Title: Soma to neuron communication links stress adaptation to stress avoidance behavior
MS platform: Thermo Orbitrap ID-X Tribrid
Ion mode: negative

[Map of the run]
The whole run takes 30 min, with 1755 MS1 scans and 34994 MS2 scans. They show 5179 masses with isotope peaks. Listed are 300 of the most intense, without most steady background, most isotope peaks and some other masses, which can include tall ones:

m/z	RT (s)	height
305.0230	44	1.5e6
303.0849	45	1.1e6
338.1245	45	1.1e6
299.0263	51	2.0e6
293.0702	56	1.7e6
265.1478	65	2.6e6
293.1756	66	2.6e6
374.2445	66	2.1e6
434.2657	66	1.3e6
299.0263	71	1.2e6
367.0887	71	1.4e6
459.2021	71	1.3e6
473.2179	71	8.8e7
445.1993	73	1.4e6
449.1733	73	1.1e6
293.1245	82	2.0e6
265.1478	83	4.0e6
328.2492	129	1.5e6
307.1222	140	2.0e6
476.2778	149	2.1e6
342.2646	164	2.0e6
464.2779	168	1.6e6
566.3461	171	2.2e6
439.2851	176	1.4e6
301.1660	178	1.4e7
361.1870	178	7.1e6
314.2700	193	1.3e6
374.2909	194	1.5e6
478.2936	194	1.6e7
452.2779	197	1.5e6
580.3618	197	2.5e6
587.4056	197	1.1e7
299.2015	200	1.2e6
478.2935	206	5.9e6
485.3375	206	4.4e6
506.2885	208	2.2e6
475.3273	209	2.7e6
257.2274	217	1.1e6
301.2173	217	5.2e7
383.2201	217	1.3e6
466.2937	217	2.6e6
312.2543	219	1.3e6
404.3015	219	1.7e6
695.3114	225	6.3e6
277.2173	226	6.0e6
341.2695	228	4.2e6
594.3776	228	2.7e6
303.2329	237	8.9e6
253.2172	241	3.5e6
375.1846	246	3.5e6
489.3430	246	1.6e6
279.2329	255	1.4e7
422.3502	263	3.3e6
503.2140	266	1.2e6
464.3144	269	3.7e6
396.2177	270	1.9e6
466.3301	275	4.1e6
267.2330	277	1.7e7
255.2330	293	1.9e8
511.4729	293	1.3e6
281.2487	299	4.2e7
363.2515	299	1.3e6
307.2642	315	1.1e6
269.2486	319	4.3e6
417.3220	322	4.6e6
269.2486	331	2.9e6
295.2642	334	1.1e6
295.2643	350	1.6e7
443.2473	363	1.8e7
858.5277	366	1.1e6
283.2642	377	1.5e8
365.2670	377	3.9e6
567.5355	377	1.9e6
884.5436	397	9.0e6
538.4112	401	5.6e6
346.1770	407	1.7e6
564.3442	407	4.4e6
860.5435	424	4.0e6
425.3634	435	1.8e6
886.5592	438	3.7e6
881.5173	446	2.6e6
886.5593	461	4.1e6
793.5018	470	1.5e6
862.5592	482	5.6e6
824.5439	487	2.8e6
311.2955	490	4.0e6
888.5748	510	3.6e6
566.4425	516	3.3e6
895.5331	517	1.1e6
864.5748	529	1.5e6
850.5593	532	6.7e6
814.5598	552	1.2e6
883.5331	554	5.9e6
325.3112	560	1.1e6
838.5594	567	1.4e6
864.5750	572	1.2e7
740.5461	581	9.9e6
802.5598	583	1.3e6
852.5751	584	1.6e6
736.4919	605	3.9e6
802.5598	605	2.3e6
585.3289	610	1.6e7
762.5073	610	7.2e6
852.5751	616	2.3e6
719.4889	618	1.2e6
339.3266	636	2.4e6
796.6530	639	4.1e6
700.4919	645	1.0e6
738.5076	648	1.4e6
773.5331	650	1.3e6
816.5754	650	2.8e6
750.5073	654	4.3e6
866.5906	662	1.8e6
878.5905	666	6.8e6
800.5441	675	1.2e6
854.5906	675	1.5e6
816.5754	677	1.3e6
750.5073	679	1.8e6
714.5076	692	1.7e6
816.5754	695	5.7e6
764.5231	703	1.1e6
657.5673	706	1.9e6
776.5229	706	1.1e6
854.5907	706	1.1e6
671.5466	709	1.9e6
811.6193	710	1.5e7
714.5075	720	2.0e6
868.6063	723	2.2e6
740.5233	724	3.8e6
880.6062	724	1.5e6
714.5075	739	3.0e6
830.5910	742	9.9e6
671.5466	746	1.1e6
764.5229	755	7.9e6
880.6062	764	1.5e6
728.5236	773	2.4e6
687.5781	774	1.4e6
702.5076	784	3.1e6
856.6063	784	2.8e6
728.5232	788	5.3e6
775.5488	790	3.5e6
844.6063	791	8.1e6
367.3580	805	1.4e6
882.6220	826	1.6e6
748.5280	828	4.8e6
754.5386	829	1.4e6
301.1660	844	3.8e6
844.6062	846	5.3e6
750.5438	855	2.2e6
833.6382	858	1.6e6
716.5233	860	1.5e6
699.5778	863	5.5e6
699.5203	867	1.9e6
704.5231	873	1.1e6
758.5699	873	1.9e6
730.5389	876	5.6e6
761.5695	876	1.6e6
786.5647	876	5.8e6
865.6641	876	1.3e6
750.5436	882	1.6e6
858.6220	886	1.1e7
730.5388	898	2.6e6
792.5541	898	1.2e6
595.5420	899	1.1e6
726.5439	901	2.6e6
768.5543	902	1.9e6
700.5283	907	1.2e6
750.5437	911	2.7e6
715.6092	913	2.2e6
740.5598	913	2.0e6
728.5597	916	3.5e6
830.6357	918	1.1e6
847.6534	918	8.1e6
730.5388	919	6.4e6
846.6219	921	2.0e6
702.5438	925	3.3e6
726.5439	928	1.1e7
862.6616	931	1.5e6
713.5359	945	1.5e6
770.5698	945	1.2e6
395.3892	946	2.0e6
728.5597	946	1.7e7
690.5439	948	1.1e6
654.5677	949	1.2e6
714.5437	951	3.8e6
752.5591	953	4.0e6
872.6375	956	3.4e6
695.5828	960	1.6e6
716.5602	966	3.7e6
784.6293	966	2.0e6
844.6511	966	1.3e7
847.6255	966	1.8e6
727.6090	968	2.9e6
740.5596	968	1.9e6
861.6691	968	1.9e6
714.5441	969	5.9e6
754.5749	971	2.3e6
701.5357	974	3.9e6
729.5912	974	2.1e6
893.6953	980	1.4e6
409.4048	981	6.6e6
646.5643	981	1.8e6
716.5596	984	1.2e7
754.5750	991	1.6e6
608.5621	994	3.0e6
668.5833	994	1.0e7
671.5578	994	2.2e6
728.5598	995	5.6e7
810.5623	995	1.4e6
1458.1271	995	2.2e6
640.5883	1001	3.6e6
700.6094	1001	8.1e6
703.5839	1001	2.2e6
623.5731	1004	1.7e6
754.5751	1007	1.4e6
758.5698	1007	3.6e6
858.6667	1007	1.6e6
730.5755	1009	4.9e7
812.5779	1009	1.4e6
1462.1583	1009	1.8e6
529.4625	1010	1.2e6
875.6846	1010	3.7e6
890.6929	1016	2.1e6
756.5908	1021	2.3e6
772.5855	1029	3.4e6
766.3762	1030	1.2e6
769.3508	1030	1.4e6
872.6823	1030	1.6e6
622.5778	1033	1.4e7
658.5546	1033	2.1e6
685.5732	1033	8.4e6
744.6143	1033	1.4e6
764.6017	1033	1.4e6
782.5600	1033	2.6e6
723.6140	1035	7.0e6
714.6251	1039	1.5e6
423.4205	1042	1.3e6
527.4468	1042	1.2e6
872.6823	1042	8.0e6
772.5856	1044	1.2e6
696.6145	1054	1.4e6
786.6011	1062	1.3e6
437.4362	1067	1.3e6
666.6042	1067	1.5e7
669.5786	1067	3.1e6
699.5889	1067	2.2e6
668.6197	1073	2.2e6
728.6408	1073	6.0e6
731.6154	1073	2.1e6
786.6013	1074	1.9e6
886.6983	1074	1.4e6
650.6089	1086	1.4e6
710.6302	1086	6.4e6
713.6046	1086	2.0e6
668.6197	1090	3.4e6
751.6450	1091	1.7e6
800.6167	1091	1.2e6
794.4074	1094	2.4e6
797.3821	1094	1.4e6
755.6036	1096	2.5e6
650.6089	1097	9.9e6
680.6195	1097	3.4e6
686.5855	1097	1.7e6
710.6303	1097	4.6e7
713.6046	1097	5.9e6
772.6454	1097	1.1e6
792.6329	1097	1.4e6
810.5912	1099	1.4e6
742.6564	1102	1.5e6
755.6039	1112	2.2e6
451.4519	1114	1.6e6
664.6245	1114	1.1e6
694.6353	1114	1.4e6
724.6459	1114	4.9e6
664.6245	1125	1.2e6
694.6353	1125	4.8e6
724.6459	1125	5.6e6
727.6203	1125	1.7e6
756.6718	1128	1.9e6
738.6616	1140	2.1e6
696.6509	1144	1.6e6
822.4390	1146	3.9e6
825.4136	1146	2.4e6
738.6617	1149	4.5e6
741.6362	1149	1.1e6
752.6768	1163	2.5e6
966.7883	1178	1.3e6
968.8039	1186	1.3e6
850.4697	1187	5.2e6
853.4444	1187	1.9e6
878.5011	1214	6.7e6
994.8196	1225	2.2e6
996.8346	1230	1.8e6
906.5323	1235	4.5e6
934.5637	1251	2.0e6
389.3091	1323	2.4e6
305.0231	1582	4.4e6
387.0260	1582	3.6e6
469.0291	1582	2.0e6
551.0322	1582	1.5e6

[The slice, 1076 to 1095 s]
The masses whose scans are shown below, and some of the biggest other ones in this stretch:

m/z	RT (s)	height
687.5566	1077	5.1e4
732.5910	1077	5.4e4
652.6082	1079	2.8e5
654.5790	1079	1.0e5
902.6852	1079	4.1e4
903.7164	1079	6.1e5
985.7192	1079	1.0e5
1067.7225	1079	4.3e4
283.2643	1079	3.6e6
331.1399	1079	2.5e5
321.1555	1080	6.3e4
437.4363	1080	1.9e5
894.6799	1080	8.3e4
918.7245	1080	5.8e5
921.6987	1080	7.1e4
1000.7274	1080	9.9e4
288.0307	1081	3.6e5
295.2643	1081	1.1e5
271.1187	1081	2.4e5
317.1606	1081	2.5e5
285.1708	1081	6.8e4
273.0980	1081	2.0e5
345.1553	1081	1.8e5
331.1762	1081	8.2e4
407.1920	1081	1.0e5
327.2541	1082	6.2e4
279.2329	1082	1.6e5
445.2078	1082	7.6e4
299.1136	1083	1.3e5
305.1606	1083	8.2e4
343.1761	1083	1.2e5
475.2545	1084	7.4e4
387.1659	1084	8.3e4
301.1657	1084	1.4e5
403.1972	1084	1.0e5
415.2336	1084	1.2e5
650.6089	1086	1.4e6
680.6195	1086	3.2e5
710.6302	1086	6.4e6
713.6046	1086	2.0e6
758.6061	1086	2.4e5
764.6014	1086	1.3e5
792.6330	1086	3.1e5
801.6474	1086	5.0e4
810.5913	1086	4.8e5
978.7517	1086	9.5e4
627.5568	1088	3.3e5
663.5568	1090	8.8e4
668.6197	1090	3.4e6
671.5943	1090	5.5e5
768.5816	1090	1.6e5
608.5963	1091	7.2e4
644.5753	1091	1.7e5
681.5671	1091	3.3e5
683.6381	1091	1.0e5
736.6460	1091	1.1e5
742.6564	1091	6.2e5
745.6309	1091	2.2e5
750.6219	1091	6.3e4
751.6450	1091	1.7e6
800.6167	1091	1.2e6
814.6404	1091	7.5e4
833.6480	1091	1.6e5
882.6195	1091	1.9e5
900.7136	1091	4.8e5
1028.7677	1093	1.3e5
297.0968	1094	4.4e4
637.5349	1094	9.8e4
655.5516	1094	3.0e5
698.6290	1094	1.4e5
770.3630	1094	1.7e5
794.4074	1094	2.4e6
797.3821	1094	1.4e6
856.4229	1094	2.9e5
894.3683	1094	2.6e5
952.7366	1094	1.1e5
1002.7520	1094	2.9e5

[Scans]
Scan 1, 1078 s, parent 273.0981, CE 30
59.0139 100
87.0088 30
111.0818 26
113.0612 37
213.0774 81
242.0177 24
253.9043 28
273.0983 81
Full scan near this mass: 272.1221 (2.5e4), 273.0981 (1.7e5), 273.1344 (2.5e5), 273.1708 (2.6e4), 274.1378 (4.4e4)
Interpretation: The ion is C12H17O7-.
Peak assignments: 59.0139 C2H3O2-; 87.0088 C3H3O3-; 111.0818 C7H11O-; 113.0612 C6H9O2-; 213.0774 C10H13O5- (C2H4O2 lost); 273.0983 C12H17O7- precursor

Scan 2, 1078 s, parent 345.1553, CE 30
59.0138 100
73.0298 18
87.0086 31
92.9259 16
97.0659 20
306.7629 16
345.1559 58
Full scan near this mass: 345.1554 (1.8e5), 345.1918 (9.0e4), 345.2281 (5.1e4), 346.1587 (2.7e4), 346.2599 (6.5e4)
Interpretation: Ion formula probably C16H25O8-.
Peak assignments: 59.0138 C2H3O2-; 73.0298 C3H5O2-; 87.0086 C3H3O3-; 97.0659 C6H9O-; 345.1559 C16H25O8- precursor

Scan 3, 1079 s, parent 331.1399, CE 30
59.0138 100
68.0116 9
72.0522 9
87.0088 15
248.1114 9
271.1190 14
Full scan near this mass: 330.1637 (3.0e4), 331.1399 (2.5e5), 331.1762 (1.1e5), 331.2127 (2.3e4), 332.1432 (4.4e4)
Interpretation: The ion is C15H23O8-.
Peak assignments: 59.0138 C2H3O2-; 87.0088 C3H3O3-; 271.1190 C13H19O6- (C2H4O2 lost)

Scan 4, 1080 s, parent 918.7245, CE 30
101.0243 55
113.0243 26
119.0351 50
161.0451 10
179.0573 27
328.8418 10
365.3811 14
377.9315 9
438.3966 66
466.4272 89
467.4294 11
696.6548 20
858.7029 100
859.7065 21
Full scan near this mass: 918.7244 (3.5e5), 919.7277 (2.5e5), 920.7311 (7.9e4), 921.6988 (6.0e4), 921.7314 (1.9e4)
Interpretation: C51H100NO12-; most likely C49H97NO10 as [M+CH3COO]-. No structure assigned.
Peak assignments: 101.0243 C4H5O3-; 113.0243 C5H5O3-; 119.0351 C4H7O4-; 161.0451 C6H9O5-; 438.3966 C27H52NO3-; 466.4272 C29H56NO3-; 858.7029 C49H96NO10- (C2H4O2 lost)

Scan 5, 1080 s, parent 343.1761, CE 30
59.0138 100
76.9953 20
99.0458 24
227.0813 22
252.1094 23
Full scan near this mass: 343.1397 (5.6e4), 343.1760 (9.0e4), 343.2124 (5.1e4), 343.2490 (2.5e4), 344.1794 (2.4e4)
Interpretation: The ion is C17H27O7-.
Peak assignments: 59.0138 C2H3O2-; 99.0458 C5H7O2-

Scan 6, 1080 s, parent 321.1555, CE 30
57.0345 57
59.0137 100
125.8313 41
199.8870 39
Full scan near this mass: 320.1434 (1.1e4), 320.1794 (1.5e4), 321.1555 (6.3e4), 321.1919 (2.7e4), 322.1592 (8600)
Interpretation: The ion is C14H25O8-.
Peak assignments: 57.0345 C3H5O-; 59.0137 C2H3O2-

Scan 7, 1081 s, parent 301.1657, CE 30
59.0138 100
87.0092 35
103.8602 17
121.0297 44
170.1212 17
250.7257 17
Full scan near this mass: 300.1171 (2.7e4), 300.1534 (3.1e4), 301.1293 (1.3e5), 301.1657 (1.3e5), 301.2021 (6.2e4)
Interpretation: The ion is C15H25O6-.
Peak assignments: 59.0138 C2H3O2-; 87.0092 C3H3O3-; 121.0297 C7H5O2-

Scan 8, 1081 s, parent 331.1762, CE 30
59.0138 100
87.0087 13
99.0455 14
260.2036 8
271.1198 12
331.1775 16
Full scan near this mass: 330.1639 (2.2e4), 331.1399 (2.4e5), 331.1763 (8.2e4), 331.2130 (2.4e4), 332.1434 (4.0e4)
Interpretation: The ion is C16H27O7-.
Peak assignments: 59.0138 C2H3O2-; 87.0087 C3H3O3-; 99.0455 C5H7O2-; 271.1198 C13H19O6- (C3H8O lost); 331.1775 C16H27O7- precursor

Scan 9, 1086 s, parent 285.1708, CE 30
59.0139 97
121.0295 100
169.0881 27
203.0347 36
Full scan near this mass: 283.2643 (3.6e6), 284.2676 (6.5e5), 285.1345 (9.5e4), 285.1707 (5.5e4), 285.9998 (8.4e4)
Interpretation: Ion formula probably C15H25O5-. The spectrum may be mixed.
Peak assignments: 59.0139 C2H3O2-; 121.0295 C7H5O2-

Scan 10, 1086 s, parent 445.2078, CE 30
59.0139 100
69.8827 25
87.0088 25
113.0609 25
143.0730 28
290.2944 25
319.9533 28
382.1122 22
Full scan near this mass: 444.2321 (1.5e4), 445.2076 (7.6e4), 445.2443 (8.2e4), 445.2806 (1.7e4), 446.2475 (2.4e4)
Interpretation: Ion formula probably C21H33O10-. This scan alone may not settle the call. The spectrum may be mixed.
Peak assignments: 59.0139 C2H3O2-; 87.0088 C3H3O3-; 113.0609 C6H9O2-

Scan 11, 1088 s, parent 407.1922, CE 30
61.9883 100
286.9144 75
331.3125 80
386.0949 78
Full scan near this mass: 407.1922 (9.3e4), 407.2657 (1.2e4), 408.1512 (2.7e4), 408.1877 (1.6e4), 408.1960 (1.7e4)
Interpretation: Ion formula probably C18H31O10-. Another ion of the same compound would help confirm this. Some main peaks are unassigned, so the spectrum may be mixed.

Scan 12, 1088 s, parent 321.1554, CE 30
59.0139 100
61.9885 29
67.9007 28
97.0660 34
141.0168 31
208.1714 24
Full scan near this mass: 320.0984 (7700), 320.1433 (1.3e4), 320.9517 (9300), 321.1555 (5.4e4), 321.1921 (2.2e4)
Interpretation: Ion formula probably C14H25O8-. This scan alone may not settle the call.
Peak assignments: 59.0139 C2H3O2-; 97.0660 C6H9O-

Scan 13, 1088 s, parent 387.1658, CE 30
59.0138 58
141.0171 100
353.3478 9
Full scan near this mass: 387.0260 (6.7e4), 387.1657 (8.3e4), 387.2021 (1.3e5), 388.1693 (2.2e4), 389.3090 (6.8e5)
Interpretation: Ion formula probably C18H27O9-. Some main peaks are unassigned, so the spectrum may be mixed. The spectrum may be mixed.

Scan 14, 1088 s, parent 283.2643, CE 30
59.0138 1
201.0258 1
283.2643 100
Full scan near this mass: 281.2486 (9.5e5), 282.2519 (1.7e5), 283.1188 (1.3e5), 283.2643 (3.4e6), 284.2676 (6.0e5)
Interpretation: The ion is C18H35O2-. Possibly formed in the source.

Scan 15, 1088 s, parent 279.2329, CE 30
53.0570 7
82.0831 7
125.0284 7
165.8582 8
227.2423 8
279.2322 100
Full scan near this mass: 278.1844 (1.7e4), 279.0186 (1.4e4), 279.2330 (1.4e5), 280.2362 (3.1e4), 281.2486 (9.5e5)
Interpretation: The ion is C18H31O2-. Possibly formed in the source.

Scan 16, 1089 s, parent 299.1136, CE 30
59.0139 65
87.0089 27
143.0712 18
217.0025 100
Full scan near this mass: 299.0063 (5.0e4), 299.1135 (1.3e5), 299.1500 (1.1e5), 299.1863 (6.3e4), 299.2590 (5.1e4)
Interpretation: Ion formula probably C14H19O7-. This scan alone may not settle the call. The spectrum may be mixed.
Peak assignments: 59.0139 C2H3O2-; 87.0089 C3H3O3-; 143.0712 C7H11O3-

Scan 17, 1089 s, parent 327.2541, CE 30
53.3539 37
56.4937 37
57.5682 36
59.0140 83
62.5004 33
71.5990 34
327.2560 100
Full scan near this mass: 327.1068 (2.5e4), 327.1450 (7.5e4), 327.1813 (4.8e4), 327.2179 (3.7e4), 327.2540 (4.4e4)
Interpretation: The ion is C19H35O4-. This scan alone may not settle the call. The spectrum may be mixed.

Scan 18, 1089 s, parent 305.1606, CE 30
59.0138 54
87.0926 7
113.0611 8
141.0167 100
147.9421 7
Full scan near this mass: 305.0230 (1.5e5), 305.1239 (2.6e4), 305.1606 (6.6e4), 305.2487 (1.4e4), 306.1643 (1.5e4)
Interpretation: The ion is C14H25O7-. Another ion of the same compound would help confirm this. Some main peaks are unassigned, so the spectrum may be mixed. The spectrum may be mixed.

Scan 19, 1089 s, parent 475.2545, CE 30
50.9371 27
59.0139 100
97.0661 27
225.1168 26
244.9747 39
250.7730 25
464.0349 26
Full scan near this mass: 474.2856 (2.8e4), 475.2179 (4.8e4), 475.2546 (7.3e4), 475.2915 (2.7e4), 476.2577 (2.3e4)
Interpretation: Ion formula probably C23H39O10-. Another ion of the same compound would help confirm this. The spectrum may be mixed.

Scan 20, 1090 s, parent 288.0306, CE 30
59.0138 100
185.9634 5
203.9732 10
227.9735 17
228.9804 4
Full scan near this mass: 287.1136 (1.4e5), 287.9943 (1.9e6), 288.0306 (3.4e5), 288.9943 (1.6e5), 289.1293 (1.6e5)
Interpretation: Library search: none. Tentative formulas, best first: C7H15NO7PS-, score 0.13. The spectrum may be mixed.

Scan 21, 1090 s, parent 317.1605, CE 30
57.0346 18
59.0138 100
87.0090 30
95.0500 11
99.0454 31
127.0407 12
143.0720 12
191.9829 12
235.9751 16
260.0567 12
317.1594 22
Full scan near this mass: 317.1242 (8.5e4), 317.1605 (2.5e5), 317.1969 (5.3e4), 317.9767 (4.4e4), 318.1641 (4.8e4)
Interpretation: Ion formula probably C15H25O7-.
Peak assignments: 57.0346 C3H5O-; 59.0138 C2H3O2-; 87.0090 C3H3O3-; 95.0500 C6H7O-; 99.0454 C5H7O2-; 127.0407 C6H7O3-; 143.0720 C7H11O3-; 317.1594 C15H25O7- precursor

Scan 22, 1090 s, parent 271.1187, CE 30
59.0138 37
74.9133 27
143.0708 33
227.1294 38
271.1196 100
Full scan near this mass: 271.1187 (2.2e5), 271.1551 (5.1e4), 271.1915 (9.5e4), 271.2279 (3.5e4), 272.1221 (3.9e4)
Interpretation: Ion formula probably C13H19O6-.
Chance of each structure for C13H20O6 [M-H]-: Asperitaconic acid B, C=C(C(=O)O)C(CCCCCCOC(C)=O)C(=O)O (0.09); 6-Acetoxy-piliformic-acid, CC(=O)OCCCCCC=C(C(=O)O)C(C)C(=O)O (0.08); tensyuic acid C, C=C(C(=O)O)C(CCCCCC(=O)OCC)C(=O)O (0.05); something else (0.78)
Peak assignments: 59.0138 C2H3O2-; 143.0708 C7H11O3-; 227.1294 C12H19O4- (CO2 lost); 271.1196 C13H19O6- precursor

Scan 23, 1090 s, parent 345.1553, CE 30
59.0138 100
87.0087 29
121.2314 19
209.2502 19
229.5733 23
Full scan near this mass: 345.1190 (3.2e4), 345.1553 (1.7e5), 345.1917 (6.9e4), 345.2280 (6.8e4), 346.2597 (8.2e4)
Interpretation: The ion is C16H25O8-.
Peak assignments: 59.0138 C2H3O2-; 87.0087 C3H3O3-

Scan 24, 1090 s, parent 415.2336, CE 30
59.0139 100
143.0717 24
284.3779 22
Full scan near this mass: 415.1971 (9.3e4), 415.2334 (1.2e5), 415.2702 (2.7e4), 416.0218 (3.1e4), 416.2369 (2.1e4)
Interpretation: Ion formula probably C21H35O8-. The spectrum may be mixed.
Peak assignments: 59.0139 C2H3O2-; 143.0717 C7H11O3-

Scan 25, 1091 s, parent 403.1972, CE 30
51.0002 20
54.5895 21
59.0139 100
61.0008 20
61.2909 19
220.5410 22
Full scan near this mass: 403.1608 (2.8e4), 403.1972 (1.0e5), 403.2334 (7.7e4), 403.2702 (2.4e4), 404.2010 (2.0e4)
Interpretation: The ion is C19H31O9-. This scan alone may not settle the call. Some main peaks are unassigned, so the spectrum may be mixed. The spectrum may be mixed.

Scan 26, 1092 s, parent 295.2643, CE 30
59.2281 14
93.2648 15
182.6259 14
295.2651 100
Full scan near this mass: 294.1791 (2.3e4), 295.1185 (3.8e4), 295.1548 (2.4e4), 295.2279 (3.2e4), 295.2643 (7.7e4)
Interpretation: Ion formula probably C19H35O2-. Possibly formed in the source. The spectrum may be mixed.

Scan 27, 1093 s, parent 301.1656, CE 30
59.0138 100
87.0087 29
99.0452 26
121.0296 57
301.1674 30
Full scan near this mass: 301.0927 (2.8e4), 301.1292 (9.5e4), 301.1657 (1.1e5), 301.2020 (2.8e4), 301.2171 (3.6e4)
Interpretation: The ion is C15H25O6-.
Peak assignments: 59.0138 C2H3O2-; 87.0087 C3H3O3-; 99.0452 C5H7O2-; 121.0296 C7H5O2-; 301.1674 C15H25O6- precursor

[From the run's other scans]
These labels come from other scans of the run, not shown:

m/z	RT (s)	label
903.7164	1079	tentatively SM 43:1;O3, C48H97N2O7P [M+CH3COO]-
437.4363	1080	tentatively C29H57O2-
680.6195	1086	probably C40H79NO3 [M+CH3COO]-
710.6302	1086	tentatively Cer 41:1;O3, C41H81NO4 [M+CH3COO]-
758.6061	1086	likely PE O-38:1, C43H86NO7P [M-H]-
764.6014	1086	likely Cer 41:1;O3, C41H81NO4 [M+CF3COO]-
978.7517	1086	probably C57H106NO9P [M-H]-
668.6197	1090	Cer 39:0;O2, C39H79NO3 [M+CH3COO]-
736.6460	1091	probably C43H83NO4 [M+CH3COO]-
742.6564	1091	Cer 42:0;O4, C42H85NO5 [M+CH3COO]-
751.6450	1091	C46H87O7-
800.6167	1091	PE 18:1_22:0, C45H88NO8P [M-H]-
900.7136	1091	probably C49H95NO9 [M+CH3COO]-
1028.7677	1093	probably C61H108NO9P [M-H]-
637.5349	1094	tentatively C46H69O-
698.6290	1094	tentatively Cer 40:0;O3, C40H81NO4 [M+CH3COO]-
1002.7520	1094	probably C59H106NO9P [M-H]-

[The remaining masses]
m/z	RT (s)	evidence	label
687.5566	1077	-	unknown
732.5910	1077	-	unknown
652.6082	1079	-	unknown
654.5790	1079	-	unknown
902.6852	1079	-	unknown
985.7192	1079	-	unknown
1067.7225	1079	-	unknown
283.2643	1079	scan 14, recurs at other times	probably C18H35O2- (perhaps background, or a peak's tail)
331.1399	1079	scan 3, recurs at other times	C15H23O8- (perhaps background, or a peak's tail)
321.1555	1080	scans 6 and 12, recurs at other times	C14H25O8- (perhaps background, or a peak's tail)
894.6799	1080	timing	probably [M+Cl]- of the molecule that gives 918.7245 (C49H97NO10)
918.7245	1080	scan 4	probably C49H97NO10 [M+CH3COO]-
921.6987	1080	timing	probably [M+NO3]- of the molecule that gives 918.7245 (C49H97NO10)
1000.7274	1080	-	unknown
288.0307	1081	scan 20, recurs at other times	unknown (perhaps background, or a peak's tail)
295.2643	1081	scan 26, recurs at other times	tentatively C19H35O2- (the spectrum may be mixed) (perhaps background, or a peak's tail)
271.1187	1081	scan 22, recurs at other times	tentatively C13H19O6- (perhaps background, or a peak's tail)
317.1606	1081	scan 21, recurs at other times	tentatively C15H25O7- (perhaps background, or a peak's tail)
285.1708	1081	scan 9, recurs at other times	tentatively C15H25O5- (the spectrum may be mixed) (perhaps background, or a peak's tail)
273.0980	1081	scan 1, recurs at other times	C12H17O7- (perhaps background, or a peak's tail)
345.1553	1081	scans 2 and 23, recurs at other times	tentatively C16H25O8- (perhaps background, or a peak's tail)
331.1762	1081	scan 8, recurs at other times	C16H27O7- (perhaps background, or a peak's tail)
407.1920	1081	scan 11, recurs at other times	tentatively C18H31O10- (the spectrum may be mixed) (perhaps background, or a peak's tail)
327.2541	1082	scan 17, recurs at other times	probably C19H35O4- (the spectrum may be mixed) (perhaps background, or a peak's tail)
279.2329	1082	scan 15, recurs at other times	probably C18H31O2- (perhaps background, or a peak's tail)
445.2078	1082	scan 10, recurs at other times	tentatively C21H33O10- (the spectrum may be mixed) (perhaps background, or a peak's tail)
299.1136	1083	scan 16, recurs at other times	tentatively C14H19O7- (the spectrum may be mixed) (perhaps background, or a peak's tail)
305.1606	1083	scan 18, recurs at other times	probably C14H25O7- (the spectrum may be mixed) (perhaps background, or a peak's tail)
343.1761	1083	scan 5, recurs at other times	C17H27O7- (perhaps background, or a peak's tail)
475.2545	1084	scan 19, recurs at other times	tentatively C23H39O10- (the spectrum may be mixed) (perhaps background, or a peak's tail)
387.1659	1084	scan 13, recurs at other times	tentatively C18H27O9- (the spectrum may be mixed) (perhaps background, or a peak's tail)
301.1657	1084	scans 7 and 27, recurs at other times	C15H25O6- (perhaps background, or a peak's tail)
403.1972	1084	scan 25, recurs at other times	probably C19H31O9- (the spectrum may be mixed) (perhaps background, or a peak's tail)
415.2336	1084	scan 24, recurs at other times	tentatively C21H35O8- (the spectrum may be mixed) (perhaps background, or a peak's tail)
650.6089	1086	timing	probably [M-H]- of the molecule that gives 764.6014 (likely Cer 41:1;O3)
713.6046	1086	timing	probably [M+NO3]- of the molecule that gives 764.6014 (likely Cer 41:1;O3)
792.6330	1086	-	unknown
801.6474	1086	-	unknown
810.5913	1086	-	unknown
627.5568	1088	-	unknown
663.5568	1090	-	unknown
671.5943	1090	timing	probably [M+NO3]- of the molecule that gives 668.6197 (Cer 39:0;O2)
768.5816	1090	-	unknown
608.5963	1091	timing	probably [M-H]- of the molecule that gives 668.6197 (Cer 39:0;O2)
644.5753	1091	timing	probably [M+Cl]- of the molecule that gives 668.6197 (Cer 39:0;O2)
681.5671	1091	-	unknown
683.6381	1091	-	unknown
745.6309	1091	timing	probably [M+NO3]- of the molecule that gives 742.6564 (Cer 42:0;O4)
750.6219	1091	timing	probably [M-H+HCOONa]- of the molecule that gives 742.6564 (Cer 42:0;O4)
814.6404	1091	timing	probably [M+NO3]- of the molecule that gives 751.6450 (C46H88O7)
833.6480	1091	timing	probably [M-H+CH3COONa]- of the molecule that gives 751.6450 (C46H88O7)
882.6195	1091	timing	probably [M-H+CH3COONa]- of the molecule that gives 800.6167 (PE 18:1_22:0)
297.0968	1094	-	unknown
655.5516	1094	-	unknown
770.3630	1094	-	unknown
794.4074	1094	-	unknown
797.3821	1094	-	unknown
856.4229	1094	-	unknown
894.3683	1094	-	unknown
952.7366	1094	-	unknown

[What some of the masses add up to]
- At 1080 s, 3 masses probably come from one molecule, C49H97NO10: 918.7245 [M+CH3COO]-, 894.6799 [M+Cl]- and 921.6987 [M+NO3]-.
- At 1086 s, 3 masses probably come from one molecule, likely Cer 41:1;O3 (C41H81NO4): 764.6014 [M+CF3COO]-, 650.6089 [M-H]- and 713.6046 [M+NO3]-.
- At 1090 s, 4 masses probably come from one molecule, Cer 39:0;O2 (C39H79NO3): 668.6197 [M+CH3COO]-, 608.5963 [M-H]-, 644.5753 [M+Cl]- and 671.5943 [M+NO3]-.
- At 1091 s, 2 masses probably come from one molecule, PE 18:1_22:0 (C45H88NO8P): 800.6167 [M-H]- and 882.6195 [M-H+CH3COONa]-.
- At 1091 s, 3 masses probably come from one molecule, Cer 42:0;O4 (C42H85NO5): 742.6564 [M+CH3COO]-, 745.6309 [M+NO3]- and 750.6219 [M-H+HCOONa]-.
- At 1091 s, 3 masses probably come from one molecule, C46H88O7: 751.6450 [M-H]-, 814.6404 [M+NO3]- and 833.6480 [M-H+CH3COONa]-.